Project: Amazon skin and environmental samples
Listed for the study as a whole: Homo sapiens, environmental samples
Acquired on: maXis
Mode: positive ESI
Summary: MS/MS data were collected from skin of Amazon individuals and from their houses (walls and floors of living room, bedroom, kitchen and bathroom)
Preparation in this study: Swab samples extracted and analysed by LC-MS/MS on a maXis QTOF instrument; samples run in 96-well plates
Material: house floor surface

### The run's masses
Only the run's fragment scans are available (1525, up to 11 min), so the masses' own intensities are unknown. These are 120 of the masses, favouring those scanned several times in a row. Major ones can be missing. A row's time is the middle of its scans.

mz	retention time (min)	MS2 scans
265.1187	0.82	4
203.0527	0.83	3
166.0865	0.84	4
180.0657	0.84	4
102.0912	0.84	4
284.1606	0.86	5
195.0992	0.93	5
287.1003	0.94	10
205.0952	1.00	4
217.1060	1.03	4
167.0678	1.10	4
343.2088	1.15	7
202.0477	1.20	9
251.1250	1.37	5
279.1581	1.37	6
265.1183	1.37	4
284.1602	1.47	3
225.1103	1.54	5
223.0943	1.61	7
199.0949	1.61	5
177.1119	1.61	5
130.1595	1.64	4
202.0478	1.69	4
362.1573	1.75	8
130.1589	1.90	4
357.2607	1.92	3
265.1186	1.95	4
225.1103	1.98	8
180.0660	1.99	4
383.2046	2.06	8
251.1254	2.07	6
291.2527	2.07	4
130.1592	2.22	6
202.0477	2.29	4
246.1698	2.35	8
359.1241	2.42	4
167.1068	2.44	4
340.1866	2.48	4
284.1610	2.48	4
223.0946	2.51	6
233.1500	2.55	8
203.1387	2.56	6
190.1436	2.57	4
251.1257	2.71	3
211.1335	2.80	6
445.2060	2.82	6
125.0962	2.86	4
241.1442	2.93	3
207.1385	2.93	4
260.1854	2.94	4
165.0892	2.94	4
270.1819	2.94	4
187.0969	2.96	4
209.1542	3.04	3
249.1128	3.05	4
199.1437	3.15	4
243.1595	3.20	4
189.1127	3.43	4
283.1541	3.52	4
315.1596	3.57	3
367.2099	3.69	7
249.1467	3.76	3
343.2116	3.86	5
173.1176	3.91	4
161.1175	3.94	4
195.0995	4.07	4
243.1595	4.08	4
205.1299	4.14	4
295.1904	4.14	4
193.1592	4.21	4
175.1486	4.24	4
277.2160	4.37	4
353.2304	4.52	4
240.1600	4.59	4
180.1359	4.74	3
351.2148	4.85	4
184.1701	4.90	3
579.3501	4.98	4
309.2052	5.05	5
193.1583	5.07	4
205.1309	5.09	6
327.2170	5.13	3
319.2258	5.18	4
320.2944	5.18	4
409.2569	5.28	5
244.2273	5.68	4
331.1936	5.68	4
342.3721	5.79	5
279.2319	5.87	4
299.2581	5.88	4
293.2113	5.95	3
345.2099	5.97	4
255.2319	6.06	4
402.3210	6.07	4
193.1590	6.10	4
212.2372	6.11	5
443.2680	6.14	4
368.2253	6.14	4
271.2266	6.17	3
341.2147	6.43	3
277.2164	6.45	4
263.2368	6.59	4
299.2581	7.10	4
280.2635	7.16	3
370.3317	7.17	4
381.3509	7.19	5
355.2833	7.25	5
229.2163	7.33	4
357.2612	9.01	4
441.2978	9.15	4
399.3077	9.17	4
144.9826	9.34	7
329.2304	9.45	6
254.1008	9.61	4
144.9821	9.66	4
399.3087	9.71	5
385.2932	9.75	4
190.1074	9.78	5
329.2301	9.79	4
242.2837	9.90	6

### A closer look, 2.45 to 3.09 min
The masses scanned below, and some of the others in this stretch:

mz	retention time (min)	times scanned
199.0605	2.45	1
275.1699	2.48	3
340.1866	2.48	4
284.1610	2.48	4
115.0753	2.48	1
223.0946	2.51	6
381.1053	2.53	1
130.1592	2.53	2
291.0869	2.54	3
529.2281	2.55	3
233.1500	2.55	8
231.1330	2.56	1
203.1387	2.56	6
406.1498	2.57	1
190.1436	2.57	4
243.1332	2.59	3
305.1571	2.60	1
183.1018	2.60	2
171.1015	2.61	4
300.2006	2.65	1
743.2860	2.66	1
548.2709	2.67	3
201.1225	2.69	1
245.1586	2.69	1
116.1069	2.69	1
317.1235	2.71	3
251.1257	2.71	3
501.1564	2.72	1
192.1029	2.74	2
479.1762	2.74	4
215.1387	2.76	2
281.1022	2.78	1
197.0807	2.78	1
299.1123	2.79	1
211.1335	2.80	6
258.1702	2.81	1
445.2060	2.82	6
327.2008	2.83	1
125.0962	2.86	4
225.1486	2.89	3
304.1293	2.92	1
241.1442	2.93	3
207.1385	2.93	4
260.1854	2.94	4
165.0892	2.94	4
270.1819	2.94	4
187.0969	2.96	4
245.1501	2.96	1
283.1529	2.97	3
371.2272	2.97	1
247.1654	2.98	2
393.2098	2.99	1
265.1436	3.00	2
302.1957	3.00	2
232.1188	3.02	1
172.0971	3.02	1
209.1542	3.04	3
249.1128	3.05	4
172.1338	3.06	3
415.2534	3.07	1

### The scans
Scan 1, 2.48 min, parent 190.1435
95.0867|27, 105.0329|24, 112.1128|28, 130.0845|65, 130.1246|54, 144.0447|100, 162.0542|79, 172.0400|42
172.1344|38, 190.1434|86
Best ion formula, uncertain: C9H20NO3+.

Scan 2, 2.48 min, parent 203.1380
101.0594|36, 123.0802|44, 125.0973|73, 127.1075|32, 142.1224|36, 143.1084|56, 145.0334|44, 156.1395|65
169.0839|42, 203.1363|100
Best ion formula, uncertain: C9H19N2O3+. A better scan would help confirm this.

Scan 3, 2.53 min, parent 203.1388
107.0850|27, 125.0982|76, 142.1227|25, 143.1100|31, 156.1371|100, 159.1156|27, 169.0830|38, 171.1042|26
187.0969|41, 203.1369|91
Fragments with one fitting formula: 107.0850 C8H11+. Formula: undetermined. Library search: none.

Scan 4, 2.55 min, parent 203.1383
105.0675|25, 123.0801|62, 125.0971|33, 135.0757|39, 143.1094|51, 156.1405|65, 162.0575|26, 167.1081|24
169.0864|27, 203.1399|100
Best ion formula, uncertain: C9H19N2O3+. A better scan would help confirm this.

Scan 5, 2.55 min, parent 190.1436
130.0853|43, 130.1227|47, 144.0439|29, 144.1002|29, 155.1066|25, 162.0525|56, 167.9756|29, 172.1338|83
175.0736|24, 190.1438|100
Ion C9H20NO3+, likely [M+H]+ of C9H19NO3; structure open.

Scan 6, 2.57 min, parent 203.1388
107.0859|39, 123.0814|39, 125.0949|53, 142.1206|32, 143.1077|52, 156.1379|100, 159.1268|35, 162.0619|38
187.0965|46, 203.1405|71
Best ion formula, uncertain: C9H19N2O3+. A better scan would help confirm this.

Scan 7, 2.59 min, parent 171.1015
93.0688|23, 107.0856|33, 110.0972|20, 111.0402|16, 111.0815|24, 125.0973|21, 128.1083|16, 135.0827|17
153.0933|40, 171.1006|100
Ion C9H15O3+, likely [M+H]+ of C9H14O3; structure open.

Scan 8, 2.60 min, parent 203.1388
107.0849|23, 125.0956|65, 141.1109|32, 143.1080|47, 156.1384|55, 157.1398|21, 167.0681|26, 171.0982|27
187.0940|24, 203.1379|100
Best ion formula, uncertain: C9H19N2O3+.

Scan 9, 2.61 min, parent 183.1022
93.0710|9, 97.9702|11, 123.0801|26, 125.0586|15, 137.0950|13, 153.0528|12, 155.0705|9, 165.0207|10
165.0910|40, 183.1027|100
Ion formula C10H15O3+; adduct and structure open.

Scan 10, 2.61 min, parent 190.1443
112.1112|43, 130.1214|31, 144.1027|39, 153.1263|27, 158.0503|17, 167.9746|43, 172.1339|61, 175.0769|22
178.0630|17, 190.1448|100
Ion C9H20NO3+, likely [M+H]+ of C9H19NO3; structure open.

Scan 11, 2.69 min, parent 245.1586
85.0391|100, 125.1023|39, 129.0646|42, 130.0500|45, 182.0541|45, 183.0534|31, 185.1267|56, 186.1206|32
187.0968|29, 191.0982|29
Fragments with one fitting formula: 85.0391 C3H5N2O+. Formula: undetermined. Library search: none.

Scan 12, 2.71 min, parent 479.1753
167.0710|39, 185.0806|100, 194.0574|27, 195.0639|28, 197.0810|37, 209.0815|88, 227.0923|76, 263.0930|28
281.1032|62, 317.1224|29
C20H30O13, [M+H]+: Kelampayoside A or an isomer (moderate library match). COc1cc(OC2OC(COC3OCC(O)(CO)C3O)C(O)C(O)C2O)cc(OC)c1OC Ambiguous: 2-[(3,4,5-trihydroxyoxan-2-yl)oxymethyl]-6-(3,4,5-trimethoxyphenoxy)oxane-3,4,5-triol (COc1cc(OC2OC(COC3OCC(O)C(O)C3O)C(O)C(O)C2O)cc(OC)c1OC) fits too. Belongs to Organic oxygen compounds > Organooxygen compounds.
Peak formulas, by exact mass: 281.1032 C14H17O6+; 263.0930 C14H15O5+; 227.0923 C11H15O5+; 209.0815 C11H13O4+; 197.0810 C10H13O4+; 195.0639 C10H11O4+; 194.0574 C10H10O4+•; 185.0806 C9H13O4+; 167.0710 C9H11O3+

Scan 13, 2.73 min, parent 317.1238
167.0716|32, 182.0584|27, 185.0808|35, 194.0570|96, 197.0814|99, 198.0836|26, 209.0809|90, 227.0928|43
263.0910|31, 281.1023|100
Ion formula C14H21O8+; adduct and structure open. May be an in-source fragment.
Peak formulas, by exact mass: 281.1023 C14H17O6+; 263.0910 C14H15O5+; 227.0928 C11H15O5+; 209.0809 C11H13O4+; 197.0814 C10H13O4+; 194.0570 C10H10O4+•; 185.0808 C9H13O4+; 182.0584 C9H10O4+•

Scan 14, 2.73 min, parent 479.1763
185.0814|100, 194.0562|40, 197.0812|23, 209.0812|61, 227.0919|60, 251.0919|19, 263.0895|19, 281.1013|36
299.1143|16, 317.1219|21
C20H30O13, [M+H]+: Kelampayoside A or an isomer (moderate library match). COc1cc(OC2OC(COC3OCC(O)(CO)C3O)C(O)C(O)C2O)cc(OC)c1OC. Compound class: Organic oxygen compounds / Organooxygen compounds.
Peak formulas, by exact mass: 299.1143 C14H19O7+; 281.1013 C14H17O6+; 251.0919 C13H15O5+; 227.0919 C11H15O5+; 209.0812 C11H13O4+; 197.0812 C10H13O4+; 194.0562 C10H10O4+•; 185.0814 C9H13O4+

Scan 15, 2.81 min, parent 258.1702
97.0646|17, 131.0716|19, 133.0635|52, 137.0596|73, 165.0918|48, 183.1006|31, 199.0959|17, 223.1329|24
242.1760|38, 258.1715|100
Best ion formula, uncertain: C13H24NO4+.

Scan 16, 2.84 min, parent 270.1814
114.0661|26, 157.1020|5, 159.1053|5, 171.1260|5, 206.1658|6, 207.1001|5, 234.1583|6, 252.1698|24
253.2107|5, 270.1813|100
Mass differences fit H2O to 252.1698, CH2O2 + H2O to 206.1658. Ranked ion formulas (unconfirmed): C13H24N3O3+, score 0.87. If right, neutral C13H23N3O3, [M+H]+. Under C13H24N3O3+: assigned ions: 252.1698 C13H22N3O2+, 206.1658 C12H20N3+, 157.1020 C12H13+, 114.0661 C4H8N3O+. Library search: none.

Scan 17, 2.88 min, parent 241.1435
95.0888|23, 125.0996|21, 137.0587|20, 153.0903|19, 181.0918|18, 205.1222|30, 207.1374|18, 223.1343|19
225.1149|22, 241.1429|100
Best ion formula, uncertain: C13H21O4+.

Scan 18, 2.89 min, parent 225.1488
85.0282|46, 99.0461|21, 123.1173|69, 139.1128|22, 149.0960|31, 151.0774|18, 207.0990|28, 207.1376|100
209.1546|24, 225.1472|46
Ion formula C13H21O3+; adduct and structure open.
Peak formulas, by exact mass: 225.1472 precursor; 207.1376 C13H19O2+; 149.0960 C10H13O+; 139.1128 C9H15O+; 123.1173 C9H15+; 85.0282 C4H5O2+

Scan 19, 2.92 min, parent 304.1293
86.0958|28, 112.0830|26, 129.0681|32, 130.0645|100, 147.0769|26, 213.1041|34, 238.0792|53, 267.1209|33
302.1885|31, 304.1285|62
Best ion formula, uncertain: C15H18N3O4+.

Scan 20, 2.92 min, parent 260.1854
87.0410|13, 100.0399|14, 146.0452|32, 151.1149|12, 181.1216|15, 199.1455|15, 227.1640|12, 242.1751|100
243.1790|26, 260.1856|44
Best ion formula, uncertain: C13H26NO4+.
Peak formulas, by exact mass: 260.1856 precursor; 242.1751 C13H24NO3+; 181.1216 C11H17O2+; 146.0452 C5H8NO4+; 100.0399 C4H6NO2+

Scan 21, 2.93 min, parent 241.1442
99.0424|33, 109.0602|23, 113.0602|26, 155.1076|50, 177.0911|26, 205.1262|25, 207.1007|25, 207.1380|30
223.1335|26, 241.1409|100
Mass differences fit H2O to 223.1335. Fragments with one fitting formula: 155.1076 C9H15O2+, 113.0602 C6H9O2+. Formula: undetermined. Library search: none.

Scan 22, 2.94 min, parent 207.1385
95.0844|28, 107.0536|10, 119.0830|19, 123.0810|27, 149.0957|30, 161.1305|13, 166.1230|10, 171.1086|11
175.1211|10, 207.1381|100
Ion formula C13H19O2+; adduct and structure open.

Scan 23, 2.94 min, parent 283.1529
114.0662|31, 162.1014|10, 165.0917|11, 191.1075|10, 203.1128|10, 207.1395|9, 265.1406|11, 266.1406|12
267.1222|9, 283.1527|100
Best ion formula, uncertain: C15H23O5+. A better scan would help confirm this.

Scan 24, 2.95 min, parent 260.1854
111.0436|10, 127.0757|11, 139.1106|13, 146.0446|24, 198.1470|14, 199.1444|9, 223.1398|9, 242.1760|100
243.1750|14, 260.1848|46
Best ion formula, uncertain: C13H26NO4+.
Peak formulas, by exact mass: 260.1848 precursor; 242.1760 C13H24NO3+; 146.0446 C5H8NO4+; 127.0757 C7H11O2+; 111.0436 C6H7O2+

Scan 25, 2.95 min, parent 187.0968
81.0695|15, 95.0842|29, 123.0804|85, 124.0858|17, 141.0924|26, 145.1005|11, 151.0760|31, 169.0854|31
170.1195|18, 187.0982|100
Mass differences fit H2O to 169.0854, 2 H2O to 151.0760, CH2O2 + H2O to 123.0804. Fragments with one fitting formula: 145.1005 C11H13+, 81.0695 C6H9+. Formula: undetermined. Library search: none.

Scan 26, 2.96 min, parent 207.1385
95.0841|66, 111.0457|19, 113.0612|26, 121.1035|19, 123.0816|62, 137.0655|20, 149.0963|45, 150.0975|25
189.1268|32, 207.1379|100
Ion formula C13H19O2+; adduct and structure open. A better scan would help confirm this.

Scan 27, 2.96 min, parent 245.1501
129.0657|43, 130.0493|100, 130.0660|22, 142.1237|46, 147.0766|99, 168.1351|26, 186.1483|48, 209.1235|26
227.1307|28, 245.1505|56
Ion C11H21N2O4+, likely [M+H]+ of C11H20N2O4; structure open.

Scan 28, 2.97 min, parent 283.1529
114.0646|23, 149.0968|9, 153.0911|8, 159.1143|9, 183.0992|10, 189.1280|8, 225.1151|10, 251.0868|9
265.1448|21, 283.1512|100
Fragments with one fitting formula: 149.0968 C10H13O+. Formula: undetermined. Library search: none.

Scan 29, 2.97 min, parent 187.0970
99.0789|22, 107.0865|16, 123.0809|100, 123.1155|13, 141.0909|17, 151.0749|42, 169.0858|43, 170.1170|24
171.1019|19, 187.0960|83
Ion C9H15O4+, likely [M+H]+ of C9H14O4; structure open.
Peak formulas, by exact mass: 187.0960 precursor; 169.0858 C9H13O3+; 151.0749 C9H11O2+; 141.0909 C8H13O2+; 123.0809 C8H11O+; 107.0865 C8H11+

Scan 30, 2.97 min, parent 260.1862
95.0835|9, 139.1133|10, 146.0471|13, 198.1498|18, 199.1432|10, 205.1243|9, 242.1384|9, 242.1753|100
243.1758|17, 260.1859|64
Best ion formula, uncertain: C13H26NO4+.
Peak formulas, by exact mass: 260.1859 precursor; 242.1753 C13H24NO3+; 198.1498 C11H20NO2+

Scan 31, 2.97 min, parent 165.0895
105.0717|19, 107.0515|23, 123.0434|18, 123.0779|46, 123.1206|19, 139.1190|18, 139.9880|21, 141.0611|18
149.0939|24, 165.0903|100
Mass differences fit C2H2O to 123.0779, C3H6 to 123.0434. Formula: undetermined. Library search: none.

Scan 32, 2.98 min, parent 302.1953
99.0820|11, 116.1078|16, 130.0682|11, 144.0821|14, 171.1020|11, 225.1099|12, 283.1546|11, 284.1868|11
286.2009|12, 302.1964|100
Best ion formula, uncertain: C15H28NO5+. A better scan would help confirm this.

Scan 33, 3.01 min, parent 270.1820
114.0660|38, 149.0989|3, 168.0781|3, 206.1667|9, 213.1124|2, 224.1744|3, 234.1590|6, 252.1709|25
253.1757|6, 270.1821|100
Best ion formula, uncertain: C13H24N3O3+.
Peak formulas, by exact mass: 270.1821 precursor; 252.1709 C13H22N3O2+; 234.1590 C13H20N3O+; 224.1744 C12H22N3O+; 114.0660 C4H8N3O+

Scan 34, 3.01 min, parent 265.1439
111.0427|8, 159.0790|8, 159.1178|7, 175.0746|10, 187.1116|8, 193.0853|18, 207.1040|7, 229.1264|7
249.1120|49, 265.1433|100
Ion C15H21O4+, likely [M+H]+ of C15H20O4; structure open.
Peak formulas, by exact mass: 265.1433 precursor; 249.1120 C14H17O4+; 193.0853 C11H13O3+; 187.1116 C13H15O+; 175.0746 C11H11O2+; 159.1178 C12H15+

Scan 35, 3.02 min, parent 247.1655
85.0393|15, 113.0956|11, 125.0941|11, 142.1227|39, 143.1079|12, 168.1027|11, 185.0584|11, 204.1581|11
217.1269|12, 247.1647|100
Fragments with one fitting formula: 85.0393 C3H5N2O+. Formula: undetermined. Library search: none.

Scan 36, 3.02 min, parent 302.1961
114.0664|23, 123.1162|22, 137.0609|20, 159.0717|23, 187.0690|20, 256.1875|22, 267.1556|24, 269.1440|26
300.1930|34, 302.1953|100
Best ion formula, uncertain: C15H28NO5+. Some main peaks are unassigned, so the spectrum may be mixed.

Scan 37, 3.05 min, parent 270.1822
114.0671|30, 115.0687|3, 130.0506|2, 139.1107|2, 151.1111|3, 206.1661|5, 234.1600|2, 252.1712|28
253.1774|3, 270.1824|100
Best ion formula, uncertain: C13H24N3O3+.
Peak formulas, by exact mass: 270.1824 precursor; 252.1712 C13H22N3O2+; 234.1600 C13H20N3O+; 206.1661 C12H20N3+; 151.1111 C10H15O+; 130.0506 C5H8NO3+; 114.0671 C4H8N3O+

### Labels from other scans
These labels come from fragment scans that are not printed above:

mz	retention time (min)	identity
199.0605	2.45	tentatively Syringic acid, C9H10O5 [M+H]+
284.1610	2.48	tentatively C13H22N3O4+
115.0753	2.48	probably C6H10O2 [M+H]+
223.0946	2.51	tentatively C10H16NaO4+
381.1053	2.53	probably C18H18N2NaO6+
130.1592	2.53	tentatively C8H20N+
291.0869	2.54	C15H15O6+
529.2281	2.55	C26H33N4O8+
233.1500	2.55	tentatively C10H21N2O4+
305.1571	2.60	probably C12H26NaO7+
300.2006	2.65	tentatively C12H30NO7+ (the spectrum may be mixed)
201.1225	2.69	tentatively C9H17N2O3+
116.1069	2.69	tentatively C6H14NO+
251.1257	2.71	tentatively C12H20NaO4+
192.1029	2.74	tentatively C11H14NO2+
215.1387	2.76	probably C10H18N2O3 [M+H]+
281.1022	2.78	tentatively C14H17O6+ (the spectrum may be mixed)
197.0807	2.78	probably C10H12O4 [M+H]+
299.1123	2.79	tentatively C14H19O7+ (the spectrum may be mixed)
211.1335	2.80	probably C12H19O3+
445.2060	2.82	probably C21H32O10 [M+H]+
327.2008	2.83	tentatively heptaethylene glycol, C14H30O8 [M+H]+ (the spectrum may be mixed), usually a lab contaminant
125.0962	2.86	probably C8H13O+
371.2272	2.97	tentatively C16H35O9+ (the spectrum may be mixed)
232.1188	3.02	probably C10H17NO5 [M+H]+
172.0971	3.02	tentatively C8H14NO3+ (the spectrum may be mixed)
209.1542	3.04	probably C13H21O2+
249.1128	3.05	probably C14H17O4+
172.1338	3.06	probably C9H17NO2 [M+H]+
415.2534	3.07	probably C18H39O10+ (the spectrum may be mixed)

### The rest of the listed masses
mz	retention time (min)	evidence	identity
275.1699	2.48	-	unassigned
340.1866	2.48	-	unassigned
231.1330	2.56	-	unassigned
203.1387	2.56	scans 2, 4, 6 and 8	tentatively C9H19N2O3+
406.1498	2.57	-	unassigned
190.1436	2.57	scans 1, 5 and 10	probably C9H19NO3 [M+H]+
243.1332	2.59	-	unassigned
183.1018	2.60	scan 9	probably C10H15O3+
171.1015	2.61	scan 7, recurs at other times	probably C9H14O3 [M+H]+ (perhaps background, or a peak's tail)
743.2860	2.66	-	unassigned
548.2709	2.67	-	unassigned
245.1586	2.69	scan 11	unassigned
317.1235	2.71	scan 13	C14H21O8+
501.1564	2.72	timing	probably [M+Na]+ of the molecule that gives 479.1762 (tentatively Kelampayoside A or an isomer)
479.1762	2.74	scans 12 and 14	tentatively Kelampayoside A or an isomer, C20H30O13 [M+H]+
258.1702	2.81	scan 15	tentatively C13H24NO4+
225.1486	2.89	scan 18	C13H21O3+
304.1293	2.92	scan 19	tentatively C15H18N3O4+
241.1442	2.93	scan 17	tentatively C13H21O4+
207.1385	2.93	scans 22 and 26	probably C13H19O2+
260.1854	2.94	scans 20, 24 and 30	tentatively C13H26NO4+
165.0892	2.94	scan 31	unassigned
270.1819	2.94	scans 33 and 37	tentatively C13H24N3O3+
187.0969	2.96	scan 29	probably C9H14O4 [M+H]+
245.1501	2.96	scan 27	probably C11H20N2O4 [M+H]+
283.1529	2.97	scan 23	tentatively C15H23O5+
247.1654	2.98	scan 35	unassigned
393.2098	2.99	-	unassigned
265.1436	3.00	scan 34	probably C15H20O4 [M+H]+
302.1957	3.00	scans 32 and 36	tentatively C15H28NO5+

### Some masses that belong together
- At 2.74 min, 2 masses probably come from one molecule, tentatively Kelampayoside A or an isomer (C20H30O13): 479.1762 [M+H]+ and 501.1564 [M+Na]+.